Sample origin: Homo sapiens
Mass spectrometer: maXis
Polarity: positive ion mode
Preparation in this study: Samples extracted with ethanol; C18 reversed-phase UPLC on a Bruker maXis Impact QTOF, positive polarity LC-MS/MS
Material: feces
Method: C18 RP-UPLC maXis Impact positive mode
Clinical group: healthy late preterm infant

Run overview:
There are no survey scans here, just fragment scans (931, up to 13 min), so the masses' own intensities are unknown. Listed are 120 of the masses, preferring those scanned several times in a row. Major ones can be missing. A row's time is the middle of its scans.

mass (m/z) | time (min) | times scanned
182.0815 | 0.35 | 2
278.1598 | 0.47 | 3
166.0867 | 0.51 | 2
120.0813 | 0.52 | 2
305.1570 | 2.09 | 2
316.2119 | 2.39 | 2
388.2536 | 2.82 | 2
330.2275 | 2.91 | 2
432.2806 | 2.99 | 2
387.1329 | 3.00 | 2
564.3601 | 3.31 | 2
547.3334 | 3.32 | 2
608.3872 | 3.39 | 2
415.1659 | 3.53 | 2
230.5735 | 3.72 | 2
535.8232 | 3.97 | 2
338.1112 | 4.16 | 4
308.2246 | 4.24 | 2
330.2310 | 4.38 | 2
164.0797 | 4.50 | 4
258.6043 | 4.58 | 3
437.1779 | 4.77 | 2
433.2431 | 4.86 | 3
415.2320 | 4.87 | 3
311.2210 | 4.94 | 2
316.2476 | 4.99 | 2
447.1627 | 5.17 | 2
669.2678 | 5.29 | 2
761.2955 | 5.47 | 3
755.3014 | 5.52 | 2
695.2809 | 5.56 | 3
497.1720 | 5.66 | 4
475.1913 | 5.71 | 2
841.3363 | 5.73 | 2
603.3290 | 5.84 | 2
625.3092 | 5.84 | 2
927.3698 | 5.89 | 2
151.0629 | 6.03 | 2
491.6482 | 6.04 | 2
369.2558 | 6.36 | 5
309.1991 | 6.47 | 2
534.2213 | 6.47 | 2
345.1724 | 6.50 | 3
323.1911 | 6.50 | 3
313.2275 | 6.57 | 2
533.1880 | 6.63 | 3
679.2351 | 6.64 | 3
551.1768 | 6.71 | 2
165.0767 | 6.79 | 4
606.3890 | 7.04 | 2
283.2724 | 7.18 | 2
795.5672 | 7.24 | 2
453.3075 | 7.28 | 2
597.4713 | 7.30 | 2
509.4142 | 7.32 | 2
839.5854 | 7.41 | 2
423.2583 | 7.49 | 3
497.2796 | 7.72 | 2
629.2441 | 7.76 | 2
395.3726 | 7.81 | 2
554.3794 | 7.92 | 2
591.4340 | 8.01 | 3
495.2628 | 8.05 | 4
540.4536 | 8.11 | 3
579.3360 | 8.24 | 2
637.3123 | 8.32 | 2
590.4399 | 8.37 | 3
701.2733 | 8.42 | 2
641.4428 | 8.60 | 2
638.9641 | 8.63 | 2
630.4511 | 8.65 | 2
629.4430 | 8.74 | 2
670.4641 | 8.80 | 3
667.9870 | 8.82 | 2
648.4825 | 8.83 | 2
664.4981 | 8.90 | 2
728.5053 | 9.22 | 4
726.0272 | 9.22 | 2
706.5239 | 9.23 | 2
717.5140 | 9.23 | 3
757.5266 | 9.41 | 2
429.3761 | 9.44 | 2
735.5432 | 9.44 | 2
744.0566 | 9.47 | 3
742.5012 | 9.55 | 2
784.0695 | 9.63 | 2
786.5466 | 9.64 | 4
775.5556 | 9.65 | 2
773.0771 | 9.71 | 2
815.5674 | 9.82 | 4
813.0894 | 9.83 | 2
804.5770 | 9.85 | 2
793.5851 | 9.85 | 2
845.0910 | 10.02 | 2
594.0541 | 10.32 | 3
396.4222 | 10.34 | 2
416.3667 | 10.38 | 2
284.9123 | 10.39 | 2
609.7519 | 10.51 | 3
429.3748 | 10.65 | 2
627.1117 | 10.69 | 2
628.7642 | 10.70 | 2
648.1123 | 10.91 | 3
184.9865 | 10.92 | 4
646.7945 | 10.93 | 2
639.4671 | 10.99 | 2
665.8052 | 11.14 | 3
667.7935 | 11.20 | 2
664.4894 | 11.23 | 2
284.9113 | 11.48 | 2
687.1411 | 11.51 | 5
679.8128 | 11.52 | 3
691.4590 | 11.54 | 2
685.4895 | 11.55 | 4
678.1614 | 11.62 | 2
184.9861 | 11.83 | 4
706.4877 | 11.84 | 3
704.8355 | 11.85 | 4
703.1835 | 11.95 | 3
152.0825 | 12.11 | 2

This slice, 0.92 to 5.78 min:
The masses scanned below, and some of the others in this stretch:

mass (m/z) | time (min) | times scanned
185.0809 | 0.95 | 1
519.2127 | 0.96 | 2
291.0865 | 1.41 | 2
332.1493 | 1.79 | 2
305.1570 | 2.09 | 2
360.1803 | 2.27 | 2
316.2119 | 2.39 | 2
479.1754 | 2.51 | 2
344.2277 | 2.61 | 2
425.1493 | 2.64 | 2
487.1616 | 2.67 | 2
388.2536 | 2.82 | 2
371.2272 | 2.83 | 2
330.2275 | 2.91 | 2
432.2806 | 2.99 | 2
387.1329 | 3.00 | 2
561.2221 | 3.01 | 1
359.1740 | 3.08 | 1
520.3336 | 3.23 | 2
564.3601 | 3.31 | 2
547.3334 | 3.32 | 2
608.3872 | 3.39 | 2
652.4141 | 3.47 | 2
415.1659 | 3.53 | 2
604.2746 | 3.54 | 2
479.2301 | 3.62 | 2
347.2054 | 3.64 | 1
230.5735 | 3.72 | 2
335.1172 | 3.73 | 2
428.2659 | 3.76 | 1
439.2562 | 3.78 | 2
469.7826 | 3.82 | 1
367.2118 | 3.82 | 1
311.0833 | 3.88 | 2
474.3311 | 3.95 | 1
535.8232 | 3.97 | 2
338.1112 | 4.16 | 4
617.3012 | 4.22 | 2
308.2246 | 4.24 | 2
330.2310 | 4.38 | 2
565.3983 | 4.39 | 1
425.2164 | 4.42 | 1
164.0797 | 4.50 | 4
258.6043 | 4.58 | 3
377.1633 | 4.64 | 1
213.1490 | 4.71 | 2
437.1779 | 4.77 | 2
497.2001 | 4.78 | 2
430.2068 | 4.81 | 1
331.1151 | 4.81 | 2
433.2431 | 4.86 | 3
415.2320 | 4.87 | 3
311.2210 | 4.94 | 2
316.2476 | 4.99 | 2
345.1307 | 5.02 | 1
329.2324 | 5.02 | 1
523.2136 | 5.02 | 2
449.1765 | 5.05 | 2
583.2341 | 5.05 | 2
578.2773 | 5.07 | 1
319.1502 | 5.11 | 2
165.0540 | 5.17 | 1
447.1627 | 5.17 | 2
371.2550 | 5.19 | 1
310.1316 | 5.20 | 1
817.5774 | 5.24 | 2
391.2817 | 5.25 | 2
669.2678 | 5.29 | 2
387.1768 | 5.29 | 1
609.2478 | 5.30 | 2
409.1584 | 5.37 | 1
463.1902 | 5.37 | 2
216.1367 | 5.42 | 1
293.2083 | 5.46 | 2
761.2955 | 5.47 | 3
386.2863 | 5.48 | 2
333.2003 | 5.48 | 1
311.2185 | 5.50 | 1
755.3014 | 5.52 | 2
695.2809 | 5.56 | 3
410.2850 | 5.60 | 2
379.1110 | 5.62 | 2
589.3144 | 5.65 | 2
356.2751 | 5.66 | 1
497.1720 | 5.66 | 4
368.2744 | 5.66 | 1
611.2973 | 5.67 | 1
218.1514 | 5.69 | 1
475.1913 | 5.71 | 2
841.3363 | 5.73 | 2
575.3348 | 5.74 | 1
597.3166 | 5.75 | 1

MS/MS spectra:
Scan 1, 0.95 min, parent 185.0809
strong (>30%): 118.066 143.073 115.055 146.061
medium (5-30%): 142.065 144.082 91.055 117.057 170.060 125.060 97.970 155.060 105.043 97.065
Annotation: Ion formula probably C9H13O4+. The call may need more than this one scan. Some main peaks are unassigned, so the spectrum may be mixed.

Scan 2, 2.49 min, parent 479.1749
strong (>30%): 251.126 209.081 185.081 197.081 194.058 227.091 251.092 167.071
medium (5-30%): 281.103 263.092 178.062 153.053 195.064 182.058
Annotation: Composition C20H31O13+; not identified further. Estimated probability 1.00. Class: Organooxygen compounds.
Peaks:
- m/z 167.071 C9H11O3+
- m/z 185.081 C9H13O4+
- m/z 197.081 C10H13O4+
- m/z 209.081 C11H13O4+
- m/z 227.091 C11H15O5+
- m/z 251.092 C13H15O5+
- m/z 263.092 C14H15O5+
- m/z 281.103 C14H17O6+

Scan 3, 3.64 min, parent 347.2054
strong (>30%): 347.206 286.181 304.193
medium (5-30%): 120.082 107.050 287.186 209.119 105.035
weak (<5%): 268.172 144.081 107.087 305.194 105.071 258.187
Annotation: Small ions: 144.081 C10H10N+, 120.082 C8H10N+, 105.071 C8H9+.

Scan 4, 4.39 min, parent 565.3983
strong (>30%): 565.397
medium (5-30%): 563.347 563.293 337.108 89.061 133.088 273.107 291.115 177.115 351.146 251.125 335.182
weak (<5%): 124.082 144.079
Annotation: Small ions: 89.061 C4H9O2+.

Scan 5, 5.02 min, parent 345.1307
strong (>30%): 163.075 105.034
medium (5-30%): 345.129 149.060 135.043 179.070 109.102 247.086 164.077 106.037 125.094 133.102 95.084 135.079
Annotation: Small ions: 133.102 C10H13+, 109.102 C8H13+.

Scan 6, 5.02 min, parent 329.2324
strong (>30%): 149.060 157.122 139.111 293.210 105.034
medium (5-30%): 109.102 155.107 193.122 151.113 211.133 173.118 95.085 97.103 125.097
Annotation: Tentatively the lipid FA 18:2;O3 (C18H32O5, [M+H]+). Estimated probability 0.57.
Peaks:
- m/z 95.085 C7H11+
- m/z 105.034 C7H5O+
- m/z 109.102 C8H13+
- m/z 125.097 C8H13O+
- m/z 149.060 C9H9O2+
- m/z 151.113 C10H15O+
- m/z 155.107 C9H15O2+
- m/z 157.122 C9H17O2+
- m/z 173.118 C9H17O3+
- m/z 211.133 C12H19O3+
- m/z 293.210 C18H29O3+ loss of 2 H2O

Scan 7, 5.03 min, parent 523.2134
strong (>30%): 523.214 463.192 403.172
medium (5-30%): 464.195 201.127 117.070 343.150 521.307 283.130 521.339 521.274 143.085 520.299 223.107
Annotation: C24H36NaO11+; most likely C24H36O11 as [M+Na]+. No structure assigned. Estimated probability 0.89.
Peaks:
- m/z 117.070 C9H9+
- m/z 143.085 C11H11+
- m/z 283.130 C16H20NaO3+
- m/z 343.150 C18H24NaO5+
- m/z 403.172 C20H28NaO7+
- m/z 463.192 C22H32NaO9+ loss of C2H4O2
- m/z 523.214 C24H36NaO11+ (precursor)

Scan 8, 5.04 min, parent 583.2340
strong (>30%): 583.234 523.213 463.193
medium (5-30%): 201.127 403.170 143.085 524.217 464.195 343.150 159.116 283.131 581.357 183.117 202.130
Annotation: Ion formula probably C26H40NaO13+. Estimated probability 0.58.
Peaks:
- m/z 143.085 C11H11+
- m/z 183.117 C14H15+
- m/z 283.131 C16H20NaO3+
- m/z 343.150 C18H24NaO5+
- m/z 463.193 C22H32NaO9+
- m/z 523.213 C24H36NaO11+ loss of C2H4O2
- m/z 583.234 C26H40NaO13+ (precursor)

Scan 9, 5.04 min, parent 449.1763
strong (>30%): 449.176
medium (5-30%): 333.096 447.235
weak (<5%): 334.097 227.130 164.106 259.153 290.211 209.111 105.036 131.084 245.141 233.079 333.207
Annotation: Ion formula probably C21H30NaO9+. This scan alone may not settle the call.

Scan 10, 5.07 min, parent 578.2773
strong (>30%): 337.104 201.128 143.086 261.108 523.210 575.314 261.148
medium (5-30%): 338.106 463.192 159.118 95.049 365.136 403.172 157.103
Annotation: Ion formula probably C26H44NO13+. This scan alone may not settle the call. Estimated probability 0.83.
Peaks:
- m/z 95.049 C6H7O+
- m/z 143.086 C11H11+
- m/z 159.118 C12H15+
- m/z 201.128 C14H17O+
- m/z 261.148 C16H21O3+

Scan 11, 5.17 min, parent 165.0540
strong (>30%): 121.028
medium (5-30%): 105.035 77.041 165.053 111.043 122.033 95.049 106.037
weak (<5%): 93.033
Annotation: Composition C9H9O3+; not identified further. This scan alone may not settle the call. Estimated probability 0.92.
Peaks:
- m/z 93.033 C6H5O+ loss of C3H4O2
- m/z 95.049 C6H7O+ loss of C3H2O2
- m/z 121.028 C7H5O2+ loss of C2H4O
- m/z 165.053 C9H9O3+ (precursor)

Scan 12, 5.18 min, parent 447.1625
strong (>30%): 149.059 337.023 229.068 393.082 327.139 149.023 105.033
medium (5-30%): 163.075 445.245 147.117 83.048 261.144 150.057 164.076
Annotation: Ion formula probably C23H27O9+. This ion alone may not settle the call. Some main peaks are unassigned, so the spectrum may be mixed.

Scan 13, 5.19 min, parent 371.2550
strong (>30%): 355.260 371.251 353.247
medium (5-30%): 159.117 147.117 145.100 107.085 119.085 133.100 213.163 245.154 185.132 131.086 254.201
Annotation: Small ions: 147.117 C11H15+, 131.086 C10H11+, 107.085 C8H11+. Tentative formulas, best first: C22H36NaO3+ 0.12. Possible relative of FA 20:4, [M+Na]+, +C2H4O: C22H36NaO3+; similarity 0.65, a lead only.

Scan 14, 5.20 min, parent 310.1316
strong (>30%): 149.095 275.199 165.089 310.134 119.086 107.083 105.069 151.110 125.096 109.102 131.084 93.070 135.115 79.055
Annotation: Ion formula probably C15H20NO6+. The call may need more than this one scan.

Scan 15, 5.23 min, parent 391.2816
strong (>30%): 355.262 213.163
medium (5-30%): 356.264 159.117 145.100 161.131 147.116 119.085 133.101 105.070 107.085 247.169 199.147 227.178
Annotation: Ion formula probably C24H39O4+. Estimated probability 0.87. Class: Steroids and steroid derivatives. This scan alone may not settle the call.
Chance of each structure:
- CC(CCC(=O)O)C1CCC2C3CC(=O)C4CC(O)CCC4(C)C3CCC12C as [M+H]+ (0.13)
- 3beta,7beta-Dihydroxychol-5-en-24-oic Acid, CC(CCC(=O)O)C1CCC2C3C(O)C=C4CC(O)CCC4(C)C3CCC12C as [M+H]+ (0.05)
- Muricholic acid, CC(CCC(=O)O)C1CCC2C3C(O)C(O)C4CC(O)CCC4(C)C3CCC12C as [M+H-H2O]+ (0.03)
- 12alpha-hydroxy-3-oxo-5beta-cholan-24-oate, CC(CCC(=O)O)C1CCC2C3CCC4CC(=O)CCC4(C)C3CC(O)C12C as [M+H]+ (0.03)
- not listed (0.76)
Peaks:
- m/z 105.070 C8H9+
- m/z 107.085 C8H11+
- m/z 119.085 C9H11+
- m/z 133.101 C10H13+
- m/z 145.100 C11H13+
- m/z 147.116 C11H15+
- m/z 159.117 C12H15+
- m/z 199.147 C15H19+
- m/z 227.178 C17H23+
- m/z 247.169 C16H23O2+
- m/z 355.262 C24H35O2+ loss of 2 H2O

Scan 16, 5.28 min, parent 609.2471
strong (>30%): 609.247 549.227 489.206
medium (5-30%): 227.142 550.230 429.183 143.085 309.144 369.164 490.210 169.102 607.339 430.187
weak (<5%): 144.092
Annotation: Precursor loses C2H4O2 to 549.227, C6H12O6 to 429.183. Small ions: 169.102 C13H13+.

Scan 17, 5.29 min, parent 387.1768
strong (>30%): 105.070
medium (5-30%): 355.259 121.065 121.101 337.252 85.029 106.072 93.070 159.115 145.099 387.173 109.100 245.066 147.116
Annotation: Ion formula probably C20H28NaO6+. Estimated probability 0.51.
Peaks:
- m/z 85.029 C4H5O2+
- m/z 93.070 C7H9+
- m/z 105.070 C8H9+
- m/z 121.065 C8H9O+
- m/z 121.101 C9H13+

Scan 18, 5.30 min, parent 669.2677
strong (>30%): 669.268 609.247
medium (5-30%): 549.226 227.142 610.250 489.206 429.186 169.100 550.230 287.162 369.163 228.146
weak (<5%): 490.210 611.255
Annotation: Precursor loses C2H4O2 to 609.247, C6H12O6 to 489.206.

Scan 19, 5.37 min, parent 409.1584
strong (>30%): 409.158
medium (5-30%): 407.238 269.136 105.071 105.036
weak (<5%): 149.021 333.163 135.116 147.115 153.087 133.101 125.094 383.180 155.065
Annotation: Small ions: 105.071 C8H9+.

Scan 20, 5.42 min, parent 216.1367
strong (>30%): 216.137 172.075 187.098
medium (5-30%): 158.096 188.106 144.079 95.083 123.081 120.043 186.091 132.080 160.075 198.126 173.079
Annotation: Precursor loses H2O to 198.126, C2H4 to 188.106, C4H8 to 160.075.

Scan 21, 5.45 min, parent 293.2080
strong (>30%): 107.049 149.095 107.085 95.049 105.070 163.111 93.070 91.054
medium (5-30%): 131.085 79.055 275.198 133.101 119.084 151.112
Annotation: Precursor loses H2O to 275.198. Small ions: 93.070 C7H9+, 91.054 C7H7+, 79.055 C6H7+.

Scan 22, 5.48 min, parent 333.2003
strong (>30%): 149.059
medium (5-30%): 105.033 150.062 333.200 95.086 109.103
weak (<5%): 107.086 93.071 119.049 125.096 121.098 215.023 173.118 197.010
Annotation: Small ions: 109.103 C8H13+, 95.086 C7H11+.

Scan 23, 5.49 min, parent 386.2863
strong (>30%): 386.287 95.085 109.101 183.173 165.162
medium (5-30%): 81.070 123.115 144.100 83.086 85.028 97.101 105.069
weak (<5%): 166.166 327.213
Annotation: Small ions: 97.101 C7H13+, 83.086 C6H11+, 81.070 C6H9+.

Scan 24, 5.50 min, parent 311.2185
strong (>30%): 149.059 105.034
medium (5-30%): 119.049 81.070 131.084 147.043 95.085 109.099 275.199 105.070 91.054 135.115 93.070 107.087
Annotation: Small ions: 107.087 C8H11+, 105.070 C8H9+, 93.070 C7H9+, 91.054 C7H7+, 81.070 C6H9+.

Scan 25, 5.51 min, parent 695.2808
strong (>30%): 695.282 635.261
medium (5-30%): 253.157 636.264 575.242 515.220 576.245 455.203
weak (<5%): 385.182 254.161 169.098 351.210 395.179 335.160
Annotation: Precursor loses C2H4O2 to 635.261, C6H12O6 to 515.220.

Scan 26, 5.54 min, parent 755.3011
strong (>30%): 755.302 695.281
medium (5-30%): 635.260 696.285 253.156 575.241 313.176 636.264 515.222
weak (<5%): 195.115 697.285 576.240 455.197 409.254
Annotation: Precursor loses C2H4O2 to 695.281, C6H12O6 to 575.241.

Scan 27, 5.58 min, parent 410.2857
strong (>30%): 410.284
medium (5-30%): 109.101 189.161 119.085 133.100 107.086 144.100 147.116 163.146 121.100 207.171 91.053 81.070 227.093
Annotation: Small ions: 107.086 C8H11+, 81.070 C6H9+.

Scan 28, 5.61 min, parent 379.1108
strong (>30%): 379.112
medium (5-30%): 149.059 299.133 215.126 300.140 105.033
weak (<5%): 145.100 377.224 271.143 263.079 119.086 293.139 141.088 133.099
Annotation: Small ions: 119.086 C9H11+.

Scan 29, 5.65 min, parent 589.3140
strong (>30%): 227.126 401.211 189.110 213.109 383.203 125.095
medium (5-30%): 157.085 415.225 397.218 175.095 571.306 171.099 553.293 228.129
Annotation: Precursor loses H2O to 571.306, 2 H2O to 553.293.

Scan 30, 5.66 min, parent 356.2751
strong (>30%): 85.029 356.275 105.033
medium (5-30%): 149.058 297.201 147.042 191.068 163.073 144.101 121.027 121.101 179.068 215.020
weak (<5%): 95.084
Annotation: Precursor loses C3H9N to 297.201. Small ions: 85.029 C4H5O2+.

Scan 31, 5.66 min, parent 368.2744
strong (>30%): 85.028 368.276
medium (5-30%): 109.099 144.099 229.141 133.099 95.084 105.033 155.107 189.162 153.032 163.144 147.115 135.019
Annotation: Small ions: 85.028 C4H5O2+.

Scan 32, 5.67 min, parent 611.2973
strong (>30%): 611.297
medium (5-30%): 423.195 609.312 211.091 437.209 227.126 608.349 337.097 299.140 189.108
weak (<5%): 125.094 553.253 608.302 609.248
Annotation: No confident match or formula.

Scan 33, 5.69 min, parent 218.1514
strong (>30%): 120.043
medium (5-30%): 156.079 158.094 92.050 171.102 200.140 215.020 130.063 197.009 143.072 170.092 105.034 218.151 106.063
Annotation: Precursor loses H2O to 200.140. Tentative formulas, best first: C12H21NNaO+ 0.11.

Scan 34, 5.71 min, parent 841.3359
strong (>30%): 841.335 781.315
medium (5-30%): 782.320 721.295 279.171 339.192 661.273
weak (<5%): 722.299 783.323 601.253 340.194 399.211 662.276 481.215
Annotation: Precursor loses C2H4O2 to 781.315, C6H12O6 to 661.273.

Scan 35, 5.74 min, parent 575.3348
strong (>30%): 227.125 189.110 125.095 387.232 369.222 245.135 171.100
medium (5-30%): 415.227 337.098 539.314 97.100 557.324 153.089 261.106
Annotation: Precursor loses H2O to 557.324, 2 H2O to 539.314.

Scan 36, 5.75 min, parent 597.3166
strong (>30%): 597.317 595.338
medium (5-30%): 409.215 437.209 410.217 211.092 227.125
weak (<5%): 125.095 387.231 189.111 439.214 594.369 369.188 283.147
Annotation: Unknown.

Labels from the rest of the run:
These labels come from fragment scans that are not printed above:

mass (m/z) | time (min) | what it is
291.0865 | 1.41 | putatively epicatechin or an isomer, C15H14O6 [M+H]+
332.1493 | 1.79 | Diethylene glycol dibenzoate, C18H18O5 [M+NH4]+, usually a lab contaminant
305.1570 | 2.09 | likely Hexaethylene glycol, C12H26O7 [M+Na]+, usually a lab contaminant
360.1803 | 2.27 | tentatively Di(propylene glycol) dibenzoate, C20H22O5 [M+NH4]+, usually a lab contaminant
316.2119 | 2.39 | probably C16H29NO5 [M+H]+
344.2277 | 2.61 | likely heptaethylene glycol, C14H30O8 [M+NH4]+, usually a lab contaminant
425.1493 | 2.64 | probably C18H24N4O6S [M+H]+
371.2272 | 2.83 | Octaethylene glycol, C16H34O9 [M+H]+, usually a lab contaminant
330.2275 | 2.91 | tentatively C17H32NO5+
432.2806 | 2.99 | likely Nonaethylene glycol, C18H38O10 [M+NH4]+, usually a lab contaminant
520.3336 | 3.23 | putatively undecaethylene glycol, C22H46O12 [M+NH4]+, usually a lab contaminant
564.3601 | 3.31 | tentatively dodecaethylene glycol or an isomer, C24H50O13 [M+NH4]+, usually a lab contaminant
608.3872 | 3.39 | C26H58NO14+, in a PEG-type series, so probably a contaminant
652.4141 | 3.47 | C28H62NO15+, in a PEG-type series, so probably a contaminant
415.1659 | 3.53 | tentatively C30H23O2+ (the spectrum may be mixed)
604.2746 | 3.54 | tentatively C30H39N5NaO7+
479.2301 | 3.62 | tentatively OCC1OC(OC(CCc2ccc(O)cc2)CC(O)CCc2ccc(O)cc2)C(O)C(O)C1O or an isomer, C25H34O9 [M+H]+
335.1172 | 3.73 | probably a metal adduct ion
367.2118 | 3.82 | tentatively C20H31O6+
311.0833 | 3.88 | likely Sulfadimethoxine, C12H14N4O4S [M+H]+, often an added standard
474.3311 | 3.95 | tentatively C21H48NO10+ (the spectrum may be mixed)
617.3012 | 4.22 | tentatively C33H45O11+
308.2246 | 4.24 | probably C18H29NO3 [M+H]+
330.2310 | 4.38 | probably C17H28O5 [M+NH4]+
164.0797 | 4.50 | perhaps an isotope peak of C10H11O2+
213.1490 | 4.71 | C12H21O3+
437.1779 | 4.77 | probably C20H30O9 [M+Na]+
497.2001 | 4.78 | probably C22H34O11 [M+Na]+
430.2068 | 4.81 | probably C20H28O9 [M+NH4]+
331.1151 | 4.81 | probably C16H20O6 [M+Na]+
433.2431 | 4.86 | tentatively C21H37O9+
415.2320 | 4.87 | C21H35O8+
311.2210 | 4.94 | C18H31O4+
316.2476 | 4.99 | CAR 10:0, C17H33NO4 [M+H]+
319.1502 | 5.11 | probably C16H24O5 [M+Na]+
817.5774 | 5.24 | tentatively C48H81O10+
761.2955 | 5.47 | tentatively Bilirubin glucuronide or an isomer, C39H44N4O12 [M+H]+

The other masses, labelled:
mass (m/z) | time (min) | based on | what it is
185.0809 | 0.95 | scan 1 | tentatively C9H13O4+ (the spectrum may be mixed)
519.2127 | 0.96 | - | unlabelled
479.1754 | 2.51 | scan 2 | C20H31O13+
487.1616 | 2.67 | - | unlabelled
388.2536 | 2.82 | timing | probably [M+NH4]+ of the molecule that gives 371.2272 (Octaethylene glycol), usually a lab contaminant
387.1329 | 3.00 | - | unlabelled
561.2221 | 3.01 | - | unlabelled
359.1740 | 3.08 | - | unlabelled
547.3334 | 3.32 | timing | probably [M+H]+ of the molecule that gives 564.3601 (tentatively dodecaethylene glycol or an isomer), usually a lab contaminant
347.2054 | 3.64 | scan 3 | unlabelled
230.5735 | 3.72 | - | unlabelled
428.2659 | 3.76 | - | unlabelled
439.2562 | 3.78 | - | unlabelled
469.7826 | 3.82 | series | probably a PEG-type polymer or detergent, in a series with steps of C2H4O
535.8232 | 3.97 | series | probably a PEG-type polymer or detergent, in a series with steps of C2H4O
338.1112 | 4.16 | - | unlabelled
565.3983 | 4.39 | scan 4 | unlabelled
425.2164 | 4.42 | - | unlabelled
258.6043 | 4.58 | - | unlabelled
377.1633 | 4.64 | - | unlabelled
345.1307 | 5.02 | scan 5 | unlabelled
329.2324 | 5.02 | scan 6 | tentatively FA 18:2;O3, C18H32O5 [M+H]+
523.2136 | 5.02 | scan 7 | probably C24H36O11 [M+Na]+
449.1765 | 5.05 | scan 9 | tentatively C21H30NaO9+
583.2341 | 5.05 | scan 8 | tentatively C26H40NaO13+
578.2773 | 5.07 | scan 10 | tentatively C26H44NO13+
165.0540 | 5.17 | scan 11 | probably C9H9O3+
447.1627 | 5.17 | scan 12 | tentatively C23H27O9+ (the spectrum may be mixed)
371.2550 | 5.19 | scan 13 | unlabelled
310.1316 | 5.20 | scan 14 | tentatively C15H20NO6+
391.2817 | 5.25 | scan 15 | tentatively C24H39O4+
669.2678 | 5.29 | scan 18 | unlabelled
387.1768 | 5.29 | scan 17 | tentatively C20H28NaO6+
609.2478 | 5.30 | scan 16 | unlabelled
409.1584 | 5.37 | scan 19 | unlabelled
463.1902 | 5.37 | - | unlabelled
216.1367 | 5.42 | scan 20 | unlabelled
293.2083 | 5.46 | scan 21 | unlabelled
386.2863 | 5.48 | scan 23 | unlabelled
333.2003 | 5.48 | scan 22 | unlabelled
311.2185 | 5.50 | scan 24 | unlabelled
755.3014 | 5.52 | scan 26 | unlabelled
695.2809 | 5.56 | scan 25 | unlabelled
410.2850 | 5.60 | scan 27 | unlabelled
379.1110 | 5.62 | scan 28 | unlabelled
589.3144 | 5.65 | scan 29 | unlabelled
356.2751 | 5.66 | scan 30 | unlabelled
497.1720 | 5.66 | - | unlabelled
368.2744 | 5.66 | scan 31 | unlabelled
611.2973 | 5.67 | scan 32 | unlabelled
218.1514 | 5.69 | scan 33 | unlabelled
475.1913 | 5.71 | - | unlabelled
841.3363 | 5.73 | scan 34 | unlabelled
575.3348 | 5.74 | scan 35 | unlabelled
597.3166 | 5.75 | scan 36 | unlabelled

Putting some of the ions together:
- At 2.83 min, 2 masses probably come from one molecule, Octaethylene glycol (C16H34O9), usually a lab contaminant: 371.2272 [M+H]+ and 388.2536 [M+NH4]+.
- At 3.31 min, 2 masses probably come from one molecule, tentatively dodecaethylene glycol or an isomer (C24H50O13), usually a lab contaminant: 564.3601 [M+NH4]+ and 547.3334 [M+H]+.